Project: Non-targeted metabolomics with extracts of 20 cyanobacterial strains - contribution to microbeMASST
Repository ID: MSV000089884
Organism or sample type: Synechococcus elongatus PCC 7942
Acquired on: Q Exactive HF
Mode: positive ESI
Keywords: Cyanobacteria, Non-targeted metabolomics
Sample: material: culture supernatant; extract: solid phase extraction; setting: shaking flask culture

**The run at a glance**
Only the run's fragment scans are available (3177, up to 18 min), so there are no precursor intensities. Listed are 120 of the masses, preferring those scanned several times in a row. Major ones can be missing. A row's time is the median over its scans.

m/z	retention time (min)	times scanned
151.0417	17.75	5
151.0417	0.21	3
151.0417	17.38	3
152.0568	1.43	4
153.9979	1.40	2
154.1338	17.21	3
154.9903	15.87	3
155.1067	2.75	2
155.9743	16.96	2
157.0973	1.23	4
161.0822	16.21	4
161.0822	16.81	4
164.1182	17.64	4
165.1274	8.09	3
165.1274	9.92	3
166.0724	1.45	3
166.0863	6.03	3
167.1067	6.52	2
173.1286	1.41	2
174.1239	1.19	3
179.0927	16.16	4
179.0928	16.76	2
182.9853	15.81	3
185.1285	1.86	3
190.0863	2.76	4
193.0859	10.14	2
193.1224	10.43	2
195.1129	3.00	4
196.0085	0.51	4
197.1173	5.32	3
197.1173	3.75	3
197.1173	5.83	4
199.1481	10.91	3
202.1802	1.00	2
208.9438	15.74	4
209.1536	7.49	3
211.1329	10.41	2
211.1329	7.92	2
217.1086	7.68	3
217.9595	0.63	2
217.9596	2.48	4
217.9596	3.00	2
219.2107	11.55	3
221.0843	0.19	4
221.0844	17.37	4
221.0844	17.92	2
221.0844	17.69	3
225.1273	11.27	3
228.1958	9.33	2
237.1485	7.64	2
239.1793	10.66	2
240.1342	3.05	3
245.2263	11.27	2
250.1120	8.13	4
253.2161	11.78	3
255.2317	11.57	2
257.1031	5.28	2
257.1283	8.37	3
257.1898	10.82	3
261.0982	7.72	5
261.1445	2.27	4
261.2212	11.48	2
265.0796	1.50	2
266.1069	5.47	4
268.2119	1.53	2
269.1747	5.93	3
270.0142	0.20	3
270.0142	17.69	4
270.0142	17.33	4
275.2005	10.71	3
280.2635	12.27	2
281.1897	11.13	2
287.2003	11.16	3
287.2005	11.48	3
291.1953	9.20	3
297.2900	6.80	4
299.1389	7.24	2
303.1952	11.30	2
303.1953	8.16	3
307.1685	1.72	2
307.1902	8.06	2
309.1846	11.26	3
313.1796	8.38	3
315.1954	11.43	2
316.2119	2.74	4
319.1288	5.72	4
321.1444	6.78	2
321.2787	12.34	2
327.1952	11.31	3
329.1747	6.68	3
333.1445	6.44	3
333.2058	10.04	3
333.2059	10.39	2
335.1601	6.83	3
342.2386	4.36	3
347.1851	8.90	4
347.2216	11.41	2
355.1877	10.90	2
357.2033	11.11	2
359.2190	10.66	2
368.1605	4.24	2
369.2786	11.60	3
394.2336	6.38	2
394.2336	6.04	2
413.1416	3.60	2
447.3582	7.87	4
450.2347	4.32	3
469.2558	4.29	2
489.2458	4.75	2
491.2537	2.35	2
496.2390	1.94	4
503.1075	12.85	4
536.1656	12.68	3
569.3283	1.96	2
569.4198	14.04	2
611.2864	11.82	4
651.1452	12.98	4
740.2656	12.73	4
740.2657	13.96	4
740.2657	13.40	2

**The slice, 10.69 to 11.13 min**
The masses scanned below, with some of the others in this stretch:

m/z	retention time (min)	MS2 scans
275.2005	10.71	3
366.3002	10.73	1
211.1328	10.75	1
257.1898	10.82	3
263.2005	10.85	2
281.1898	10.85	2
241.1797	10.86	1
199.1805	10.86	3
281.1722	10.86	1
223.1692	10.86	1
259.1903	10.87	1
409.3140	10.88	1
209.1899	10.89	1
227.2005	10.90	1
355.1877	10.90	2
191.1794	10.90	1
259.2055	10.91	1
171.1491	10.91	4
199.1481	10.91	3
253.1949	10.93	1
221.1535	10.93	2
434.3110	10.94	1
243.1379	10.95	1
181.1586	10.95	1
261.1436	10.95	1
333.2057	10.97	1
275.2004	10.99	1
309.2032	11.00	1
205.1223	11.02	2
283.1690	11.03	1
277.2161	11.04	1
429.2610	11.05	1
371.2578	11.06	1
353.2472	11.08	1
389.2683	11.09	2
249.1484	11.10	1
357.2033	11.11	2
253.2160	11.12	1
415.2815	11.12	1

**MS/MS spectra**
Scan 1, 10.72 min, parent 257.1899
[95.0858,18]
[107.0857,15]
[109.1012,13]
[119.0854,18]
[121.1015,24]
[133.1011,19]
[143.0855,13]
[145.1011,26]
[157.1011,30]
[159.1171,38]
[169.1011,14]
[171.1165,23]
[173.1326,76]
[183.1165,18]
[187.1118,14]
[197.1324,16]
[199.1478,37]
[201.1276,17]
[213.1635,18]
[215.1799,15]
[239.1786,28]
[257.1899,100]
Assigned ions: 173.1326 C13H17+, 159.1171 C12H15+. Composition C18H25O+; not identified further. Likely class: Prenol lipids.

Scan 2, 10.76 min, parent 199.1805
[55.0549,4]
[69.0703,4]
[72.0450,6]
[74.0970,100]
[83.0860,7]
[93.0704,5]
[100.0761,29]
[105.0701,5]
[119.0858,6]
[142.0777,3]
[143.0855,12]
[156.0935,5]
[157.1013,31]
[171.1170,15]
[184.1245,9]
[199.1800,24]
C11H23N2O+; most likely C11H22N2O as [M+H]+. No structure assigned.
Ranked candidates for C11H22N2O [M+H]+:
  3-cyclohexyl-1,1-diethylurea, CCN(CC)C(=O)NC1CCCCC1: 0.27
  none of these: 0.73

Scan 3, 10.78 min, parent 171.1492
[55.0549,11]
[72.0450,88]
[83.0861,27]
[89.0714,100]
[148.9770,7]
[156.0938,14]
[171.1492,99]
C9H19N2O+; most likely C9H18N2O as [M+H]+. No structure assigned.
Ranked candidates for C9H18N2O [M+H]+:
  3-Cyclohexyl-1,1-dimethylurea, CN(C)C(=O)NC1CCCCC1: 0.28
  none of these: 0.72

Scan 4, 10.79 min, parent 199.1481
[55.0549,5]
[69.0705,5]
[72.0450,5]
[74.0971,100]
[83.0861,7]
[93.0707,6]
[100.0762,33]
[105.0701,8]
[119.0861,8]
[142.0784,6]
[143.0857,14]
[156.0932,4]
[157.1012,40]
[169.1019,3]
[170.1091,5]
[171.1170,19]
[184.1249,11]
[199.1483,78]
Peaks explained: 171.1170 C13H15+, 157.1012 C12H13+, 143.0857 C11H11+. Tentative composition C15H19+.

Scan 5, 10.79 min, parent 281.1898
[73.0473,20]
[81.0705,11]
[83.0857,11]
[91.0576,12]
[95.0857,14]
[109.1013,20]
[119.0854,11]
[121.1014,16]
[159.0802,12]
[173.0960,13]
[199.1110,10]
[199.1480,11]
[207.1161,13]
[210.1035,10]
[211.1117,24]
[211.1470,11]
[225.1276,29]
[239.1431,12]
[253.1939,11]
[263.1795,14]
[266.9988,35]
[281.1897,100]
Composition C20H25O+; not identified further.

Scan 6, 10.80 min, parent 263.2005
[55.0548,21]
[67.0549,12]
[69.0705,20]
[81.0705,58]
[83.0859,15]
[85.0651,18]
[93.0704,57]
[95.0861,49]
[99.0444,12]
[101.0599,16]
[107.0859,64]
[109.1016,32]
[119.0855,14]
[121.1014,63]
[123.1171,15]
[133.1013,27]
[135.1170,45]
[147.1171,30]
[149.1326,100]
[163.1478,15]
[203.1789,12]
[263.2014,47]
Fragments: 149.1326 C11H17+, 121.1014 C9H13+, 107.0859 C8H11+. Composition C17H27O2+; not identified further.

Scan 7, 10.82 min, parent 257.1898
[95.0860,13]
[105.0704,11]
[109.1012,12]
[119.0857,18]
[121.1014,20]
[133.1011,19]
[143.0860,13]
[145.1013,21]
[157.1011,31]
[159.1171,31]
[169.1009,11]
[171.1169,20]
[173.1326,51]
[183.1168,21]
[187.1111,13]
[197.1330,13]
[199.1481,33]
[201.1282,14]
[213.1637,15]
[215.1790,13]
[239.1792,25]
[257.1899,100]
Composition C18H25O+; not identified further. Likely class: Prenol lipids.

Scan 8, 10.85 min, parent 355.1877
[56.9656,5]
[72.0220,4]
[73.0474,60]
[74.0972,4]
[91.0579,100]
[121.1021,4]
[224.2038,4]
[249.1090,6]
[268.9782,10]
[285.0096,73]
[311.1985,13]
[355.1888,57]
Likely siloxane background ion.

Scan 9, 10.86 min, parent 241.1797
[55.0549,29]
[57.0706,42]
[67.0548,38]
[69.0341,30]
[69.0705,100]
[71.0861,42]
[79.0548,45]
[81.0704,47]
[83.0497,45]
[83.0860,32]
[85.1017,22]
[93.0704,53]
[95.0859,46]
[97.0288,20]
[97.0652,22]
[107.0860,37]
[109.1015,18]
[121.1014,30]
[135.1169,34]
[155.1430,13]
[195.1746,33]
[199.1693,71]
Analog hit: 12-Hydroxy lauric acid | O=C(O)CCCCCCCCCCCO | [M+H-H2O]+ | delta +42.0106 | +C2H2O. (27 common, 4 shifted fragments) Ion formula C14H25O3+. The scaffold is a hypothesis.

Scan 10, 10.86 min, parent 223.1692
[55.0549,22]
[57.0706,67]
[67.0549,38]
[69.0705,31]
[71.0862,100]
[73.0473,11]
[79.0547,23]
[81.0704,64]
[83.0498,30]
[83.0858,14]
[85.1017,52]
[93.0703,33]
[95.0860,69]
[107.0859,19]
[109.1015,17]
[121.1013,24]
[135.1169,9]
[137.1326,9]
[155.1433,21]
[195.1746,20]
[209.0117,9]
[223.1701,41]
Peaks explained: 95.0860 C7H11+, 81.0704 C6H9+, 71.0862 C5H11+, 57.0706 C4H9+. Composition C14H23O2+; not identified further.

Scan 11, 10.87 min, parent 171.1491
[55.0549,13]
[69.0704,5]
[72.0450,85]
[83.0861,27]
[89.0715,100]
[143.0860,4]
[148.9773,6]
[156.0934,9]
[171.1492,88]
C9H19N2O+; most likely C9H18N2O as [M+H]+. No structure assigned.
Ranked candidates for C9H18N2O [M+H]+:
  3-Cyclohexyl-1,1-dimethylurea, CN(C)C(=O)NC1CCCCC1: 0.28
  none of these: 0.72

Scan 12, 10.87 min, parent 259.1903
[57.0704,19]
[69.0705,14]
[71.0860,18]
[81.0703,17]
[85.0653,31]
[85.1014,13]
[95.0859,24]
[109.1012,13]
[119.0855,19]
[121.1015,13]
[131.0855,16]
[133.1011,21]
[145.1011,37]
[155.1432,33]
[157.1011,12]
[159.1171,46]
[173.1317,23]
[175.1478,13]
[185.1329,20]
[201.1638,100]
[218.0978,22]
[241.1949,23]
Assigned product ions: 159.1171 C12H15+, 155.1432 C10H19O+, 145.1011 C11H13+, 85.0653 C5H9O+. Tentative composition C14H27O4+.

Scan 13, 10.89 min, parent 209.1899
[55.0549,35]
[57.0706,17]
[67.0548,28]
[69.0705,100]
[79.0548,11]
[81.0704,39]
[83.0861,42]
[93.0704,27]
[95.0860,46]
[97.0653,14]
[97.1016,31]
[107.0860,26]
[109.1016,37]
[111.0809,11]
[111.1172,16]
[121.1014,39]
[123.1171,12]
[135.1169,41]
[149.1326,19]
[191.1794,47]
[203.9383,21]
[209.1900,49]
Composition C14H25O+; not identified further.

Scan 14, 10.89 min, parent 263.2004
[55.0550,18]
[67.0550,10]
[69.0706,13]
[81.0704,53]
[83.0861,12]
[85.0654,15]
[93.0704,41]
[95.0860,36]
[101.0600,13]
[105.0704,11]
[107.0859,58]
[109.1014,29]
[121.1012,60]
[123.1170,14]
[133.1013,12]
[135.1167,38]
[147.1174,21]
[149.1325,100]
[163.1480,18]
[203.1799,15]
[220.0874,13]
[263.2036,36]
Peaks explained: 149.1325 C11H17+, 135.1167 C10H15+, 121.1012 C9H13+, 107.0859 C8H11+, 93.0704 C7H9+, 81.0704 C6H9+. Composition C17H27O2+; not identified further.

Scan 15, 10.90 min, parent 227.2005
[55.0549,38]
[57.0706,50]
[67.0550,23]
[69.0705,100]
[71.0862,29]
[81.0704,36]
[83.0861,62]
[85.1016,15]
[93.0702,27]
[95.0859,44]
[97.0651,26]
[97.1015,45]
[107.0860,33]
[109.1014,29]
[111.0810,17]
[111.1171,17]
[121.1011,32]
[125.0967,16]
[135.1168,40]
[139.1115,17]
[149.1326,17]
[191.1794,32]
Peaks explained: 83.0861 C6H11+, 69.0705 C5H9+. Composition C14H27O2+; not identified further.

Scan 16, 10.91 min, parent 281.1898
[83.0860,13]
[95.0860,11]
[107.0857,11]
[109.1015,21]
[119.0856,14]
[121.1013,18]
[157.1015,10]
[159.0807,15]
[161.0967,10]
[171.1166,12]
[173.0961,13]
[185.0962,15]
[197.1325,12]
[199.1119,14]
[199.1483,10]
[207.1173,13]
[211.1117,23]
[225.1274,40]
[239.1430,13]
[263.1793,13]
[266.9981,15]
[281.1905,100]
Assigned product ions: 225.1274 C16H17O+, 211.1117 C15H15O+. Composition C20H25O+; not identified further.

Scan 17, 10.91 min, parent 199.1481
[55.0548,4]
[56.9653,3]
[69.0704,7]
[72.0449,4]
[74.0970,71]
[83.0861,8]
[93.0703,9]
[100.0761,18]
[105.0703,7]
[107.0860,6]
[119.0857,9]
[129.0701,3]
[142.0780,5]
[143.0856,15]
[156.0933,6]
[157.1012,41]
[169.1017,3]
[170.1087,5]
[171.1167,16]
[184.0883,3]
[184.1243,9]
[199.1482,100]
Composition C15H19+; not identified further.

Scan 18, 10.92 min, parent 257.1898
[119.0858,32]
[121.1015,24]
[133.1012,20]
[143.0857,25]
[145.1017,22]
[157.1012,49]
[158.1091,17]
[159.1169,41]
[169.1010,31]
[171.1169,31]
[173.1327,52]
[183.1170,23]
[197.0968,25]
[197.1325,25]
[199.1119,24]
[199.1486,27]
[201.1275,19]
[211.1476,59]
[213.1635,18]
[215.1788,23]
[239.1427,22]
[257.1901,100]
Composition C18H25O+; not identified further.

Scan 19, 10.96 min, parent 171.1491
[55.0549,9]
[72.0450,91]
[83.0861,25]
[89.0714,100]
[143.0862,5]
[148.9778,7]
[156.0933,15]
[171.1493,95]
C9H19N2O+; most likely C9H18N2O as [M+H]+. No structure assigned.
Ranked candidates for C9H18N2O [M+H]+:
  3-Cyclohexyl-1,1-dimethylurea, CN(C)C(=O)NC1CCCCC1: 0.28
  none of these: 0.72

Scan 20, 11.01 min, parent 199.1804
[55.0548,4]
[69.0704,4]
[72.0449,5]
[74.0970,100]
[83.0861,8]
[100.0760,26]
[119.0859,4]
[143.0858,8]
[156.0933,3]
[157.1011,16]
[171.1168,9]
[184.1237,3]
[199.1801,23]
Fragment formulas: 100.0760 C5H10NO+, 83.0861 C6H11+, 74.0970 C4H12N+, 72.0449 C3H6NO+, 69.0704 C5H9+, 55.0548 C4H7+. Tentatively 3-cyclohexyl-1,1-diethylurea, CCN(CC)C(=O)NC1CCCCC1 or a related isomer (C11H22N2O, [M+H]+). Likely class: Organic carbonic acids and derivatives.
Ranked candidates for C11H22N2O [M+H]+:
  3-cyclohexyl-1,1-diethylurea, CCN(CC)C(=O)NC1CCCCC1: 0.27
  none of these: 0.73

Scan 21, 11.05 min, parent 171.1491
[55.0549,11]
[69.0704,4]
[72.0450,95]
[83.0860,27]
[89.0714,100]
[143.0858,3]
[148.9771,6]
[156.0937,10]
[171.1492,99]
C9H19N2O+; most likely C9H18N2O as [M+H]+. No structure assigned.
Ranked candidates for C9H18N2O [M+H]+:
  3-Cyclohexyl-1,1-dimethylurea, CN(C)C(=O)NC1CCCCC1: 0.28
  none of these: 0.72

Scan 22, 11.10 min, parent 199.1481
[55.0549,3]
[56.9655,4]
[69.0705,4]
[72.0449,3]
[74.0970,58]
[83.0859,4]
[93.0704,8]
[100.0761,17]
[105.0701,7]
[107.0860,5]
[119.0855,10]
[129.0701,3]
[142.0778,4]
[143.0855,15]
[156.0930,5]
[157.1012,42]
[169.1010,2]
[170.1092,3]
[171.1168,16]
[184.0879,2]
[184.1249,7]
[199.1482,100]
Fragments: 171.1168 C13H15+, 157.1012 C12H13+, 143.0855 C11H11+. Composition C15H19+; not identified further.

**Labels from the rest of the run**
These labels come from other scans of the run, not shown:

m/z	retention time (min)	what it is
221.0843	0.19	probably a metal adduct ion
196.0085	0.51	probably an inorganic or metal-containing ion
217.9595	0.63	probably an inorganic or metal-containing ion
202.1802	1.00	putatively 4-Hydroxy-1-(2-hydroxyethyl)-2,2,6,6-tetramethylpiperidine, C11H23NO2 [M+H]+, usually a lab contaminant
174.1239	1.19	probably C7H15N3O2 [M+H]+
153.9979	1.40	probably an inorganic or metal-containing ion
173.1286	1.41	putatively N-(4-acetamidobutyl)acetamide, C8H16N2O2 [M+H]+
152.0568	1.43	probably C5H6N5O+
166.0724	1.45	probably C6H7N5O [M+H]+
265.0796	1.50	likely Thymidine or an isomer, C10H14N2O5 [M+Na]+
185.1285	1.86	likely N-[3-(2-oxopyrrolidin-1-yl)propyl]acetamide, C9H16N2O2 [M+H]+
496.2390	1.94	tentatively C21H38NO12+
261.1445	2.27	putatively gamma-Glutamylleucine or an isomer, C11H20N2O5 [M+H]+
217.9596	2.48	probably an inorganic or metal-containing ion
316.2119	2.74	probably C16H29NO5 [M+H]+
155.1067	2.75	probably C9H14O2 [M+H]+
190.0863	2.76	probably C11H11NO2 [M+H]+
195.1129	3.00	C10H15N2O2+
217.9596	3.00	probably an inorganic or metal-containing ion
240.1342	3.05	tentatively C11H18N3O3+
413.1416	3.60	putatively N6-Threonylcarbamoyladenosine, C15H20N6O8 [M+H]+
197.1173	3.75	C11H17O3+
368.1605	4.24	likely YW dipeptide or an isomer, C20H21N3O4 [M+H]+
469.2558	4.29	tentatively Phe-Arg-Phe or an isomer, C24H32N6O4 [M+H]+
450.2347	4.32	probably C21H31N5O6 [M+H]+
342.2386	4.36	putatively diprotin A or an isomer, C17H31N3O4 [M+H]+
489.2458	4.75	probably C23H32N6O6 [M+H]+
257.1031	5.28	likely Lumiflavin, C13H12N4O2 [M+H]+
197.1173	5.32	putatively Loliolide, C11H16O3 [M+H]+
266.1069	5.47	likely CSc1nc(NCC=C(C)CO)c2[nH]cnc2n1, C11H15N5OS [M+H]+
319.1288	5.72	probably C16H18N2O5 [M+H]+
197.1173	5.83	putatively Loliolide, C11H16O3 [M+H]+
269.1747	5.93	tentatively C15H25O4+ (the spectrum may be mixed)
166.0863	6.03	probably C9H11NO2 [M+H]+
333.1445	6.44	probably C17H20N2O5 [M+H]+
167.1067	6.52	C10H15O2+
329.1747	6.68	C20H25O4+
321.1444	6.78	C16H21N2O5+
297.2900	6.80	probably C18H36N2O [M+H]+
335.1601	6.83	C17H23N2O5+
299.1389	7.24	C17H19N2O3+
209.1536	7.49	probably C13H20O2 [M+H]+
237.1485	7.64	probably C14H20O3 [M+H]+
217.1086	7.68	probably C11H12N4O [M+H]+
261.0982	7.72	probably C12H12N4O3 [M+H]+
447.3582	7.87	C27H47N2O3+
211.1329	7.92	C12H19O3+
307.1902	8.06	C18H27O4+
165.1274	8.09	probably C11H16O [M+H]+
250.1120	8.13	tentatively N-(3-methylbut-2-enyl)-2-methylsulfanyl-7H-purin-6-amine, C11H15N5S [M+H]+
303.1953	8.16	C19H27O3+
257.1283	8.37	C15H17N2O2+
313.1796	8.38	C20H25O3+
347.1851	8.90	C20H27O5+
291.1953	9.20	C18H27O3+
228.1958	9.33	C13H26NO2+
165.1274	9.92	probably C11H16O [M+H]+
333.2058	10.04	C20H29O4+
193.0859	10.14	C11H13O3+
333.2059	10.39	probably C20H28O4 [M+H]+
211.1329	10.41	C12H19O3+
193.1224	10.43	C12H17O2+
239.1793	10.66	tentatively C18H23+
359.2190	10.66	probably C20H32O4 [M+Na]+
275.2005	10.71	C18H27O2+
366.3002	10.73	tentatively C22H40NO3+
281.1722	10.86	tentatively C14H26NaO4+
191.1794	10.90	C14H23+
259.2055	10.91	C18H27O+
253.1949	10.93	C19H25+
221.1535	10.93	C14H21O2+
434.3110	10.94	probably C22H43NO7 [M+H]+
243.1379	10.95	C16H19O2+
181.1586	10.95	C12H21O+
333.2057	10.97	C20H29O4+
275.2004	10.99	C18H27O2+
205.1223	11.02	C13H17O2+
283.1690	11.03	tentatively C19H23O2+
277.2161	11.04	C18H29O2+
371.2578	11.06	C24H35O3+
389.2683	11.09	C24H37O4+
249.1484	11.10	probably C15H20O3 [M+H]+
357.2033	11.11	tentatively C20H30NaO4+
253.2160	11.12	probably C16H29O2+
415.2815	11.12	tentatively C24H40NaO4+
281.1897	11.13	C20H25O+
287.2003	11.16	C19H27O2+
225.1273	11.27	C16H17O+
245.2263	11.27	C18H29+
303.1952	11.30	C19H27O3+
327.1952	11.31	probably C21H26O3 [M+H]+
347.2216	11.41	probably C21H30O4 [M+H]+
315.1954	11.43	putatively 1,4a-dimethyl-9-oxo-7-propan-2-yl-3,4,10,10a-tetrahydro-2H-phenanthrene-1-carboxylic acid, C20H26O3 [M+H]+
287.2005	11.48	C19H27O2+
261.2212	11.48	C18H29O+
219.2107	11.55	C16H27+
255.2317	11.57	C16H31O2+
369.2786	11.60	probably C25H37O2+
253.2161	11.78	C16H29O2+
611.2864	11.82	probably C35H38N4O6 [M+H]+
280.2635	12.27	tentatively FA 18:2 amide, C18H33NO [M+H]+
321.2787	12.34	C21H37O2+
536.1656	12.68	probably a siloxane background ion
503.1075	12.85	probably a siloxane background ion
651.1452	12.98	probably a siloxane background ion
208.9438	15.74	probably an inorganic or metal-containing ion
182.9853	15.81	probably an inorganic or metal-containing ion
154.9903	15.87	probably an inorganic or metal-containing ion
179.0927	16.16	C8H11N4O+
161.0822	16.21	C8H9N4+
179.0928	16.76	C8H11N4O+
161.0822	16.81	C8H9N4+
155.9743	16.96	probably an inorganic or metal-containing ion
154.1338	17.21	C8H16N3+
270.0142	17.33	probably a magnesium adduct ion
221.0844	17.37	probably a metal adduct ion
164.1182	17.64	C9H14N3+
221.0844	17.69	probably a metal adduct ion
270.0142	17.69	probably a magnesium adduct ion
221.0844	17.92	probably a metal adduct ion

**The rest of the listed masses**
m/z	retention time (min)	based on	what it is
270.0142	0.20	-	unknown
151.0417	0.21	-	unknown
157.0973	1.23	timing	probably [M+H-NH3]+ of the molecule that gives 174.1239 (C7H15N3O2)
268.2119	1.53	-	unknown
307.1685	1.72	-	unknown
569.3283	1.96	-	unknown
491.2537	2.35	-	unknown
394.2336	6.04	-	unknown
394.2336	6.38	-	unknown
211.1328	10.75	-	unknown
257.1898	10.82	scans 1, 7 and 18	C18H25O+
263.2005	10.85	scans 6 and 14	C17H27O2+
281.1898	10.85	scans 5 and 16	C20H25O+
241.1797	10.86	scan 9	C14H25O3+
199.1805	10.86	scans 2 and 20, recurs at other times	tentatively 3-cyclohexyl-1,1-diethylurea or an isomer, C11H22N2O [M+H]+ (perhaps background, or a peak's tail)
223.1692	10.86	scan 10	C14H23O2+
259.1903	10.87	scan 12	tentatively C14H27O4+
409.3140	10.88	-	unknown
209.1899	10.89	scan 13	C14H25O+
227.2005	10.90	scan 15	C14H27O2+
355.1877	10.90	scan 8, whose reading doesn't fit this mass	unknown
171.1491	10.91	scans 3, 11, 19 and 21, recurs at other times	probably C9H18N2O [M+H]+ (perhaps background, or a peak's tail)
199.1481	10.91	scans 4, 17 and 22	tentatively C15H19+
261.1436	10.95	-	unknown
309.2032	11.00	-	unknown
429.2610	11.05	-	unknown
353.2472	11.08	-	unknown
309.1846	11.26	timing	probably [M+H-H2O]+ of the molecule that gives 327.1952 (C21H26O3)
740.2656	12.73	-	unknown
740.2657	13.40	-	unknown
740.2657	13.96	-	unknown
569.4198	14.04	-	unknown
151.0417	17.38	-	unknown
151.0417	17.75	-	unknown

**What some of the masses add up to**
- At 1.19 min, 2 masses probably come from one molecule, C7H15N3O2: 174.1239 [M+H]+ and 157.0973 [M+H-NH3]+.
- At 11.31 min, 2 masses probably come from one molecule, C21H26O3: 327.1952 [M+H]+ and 309.1846 [M+H-H2O]+.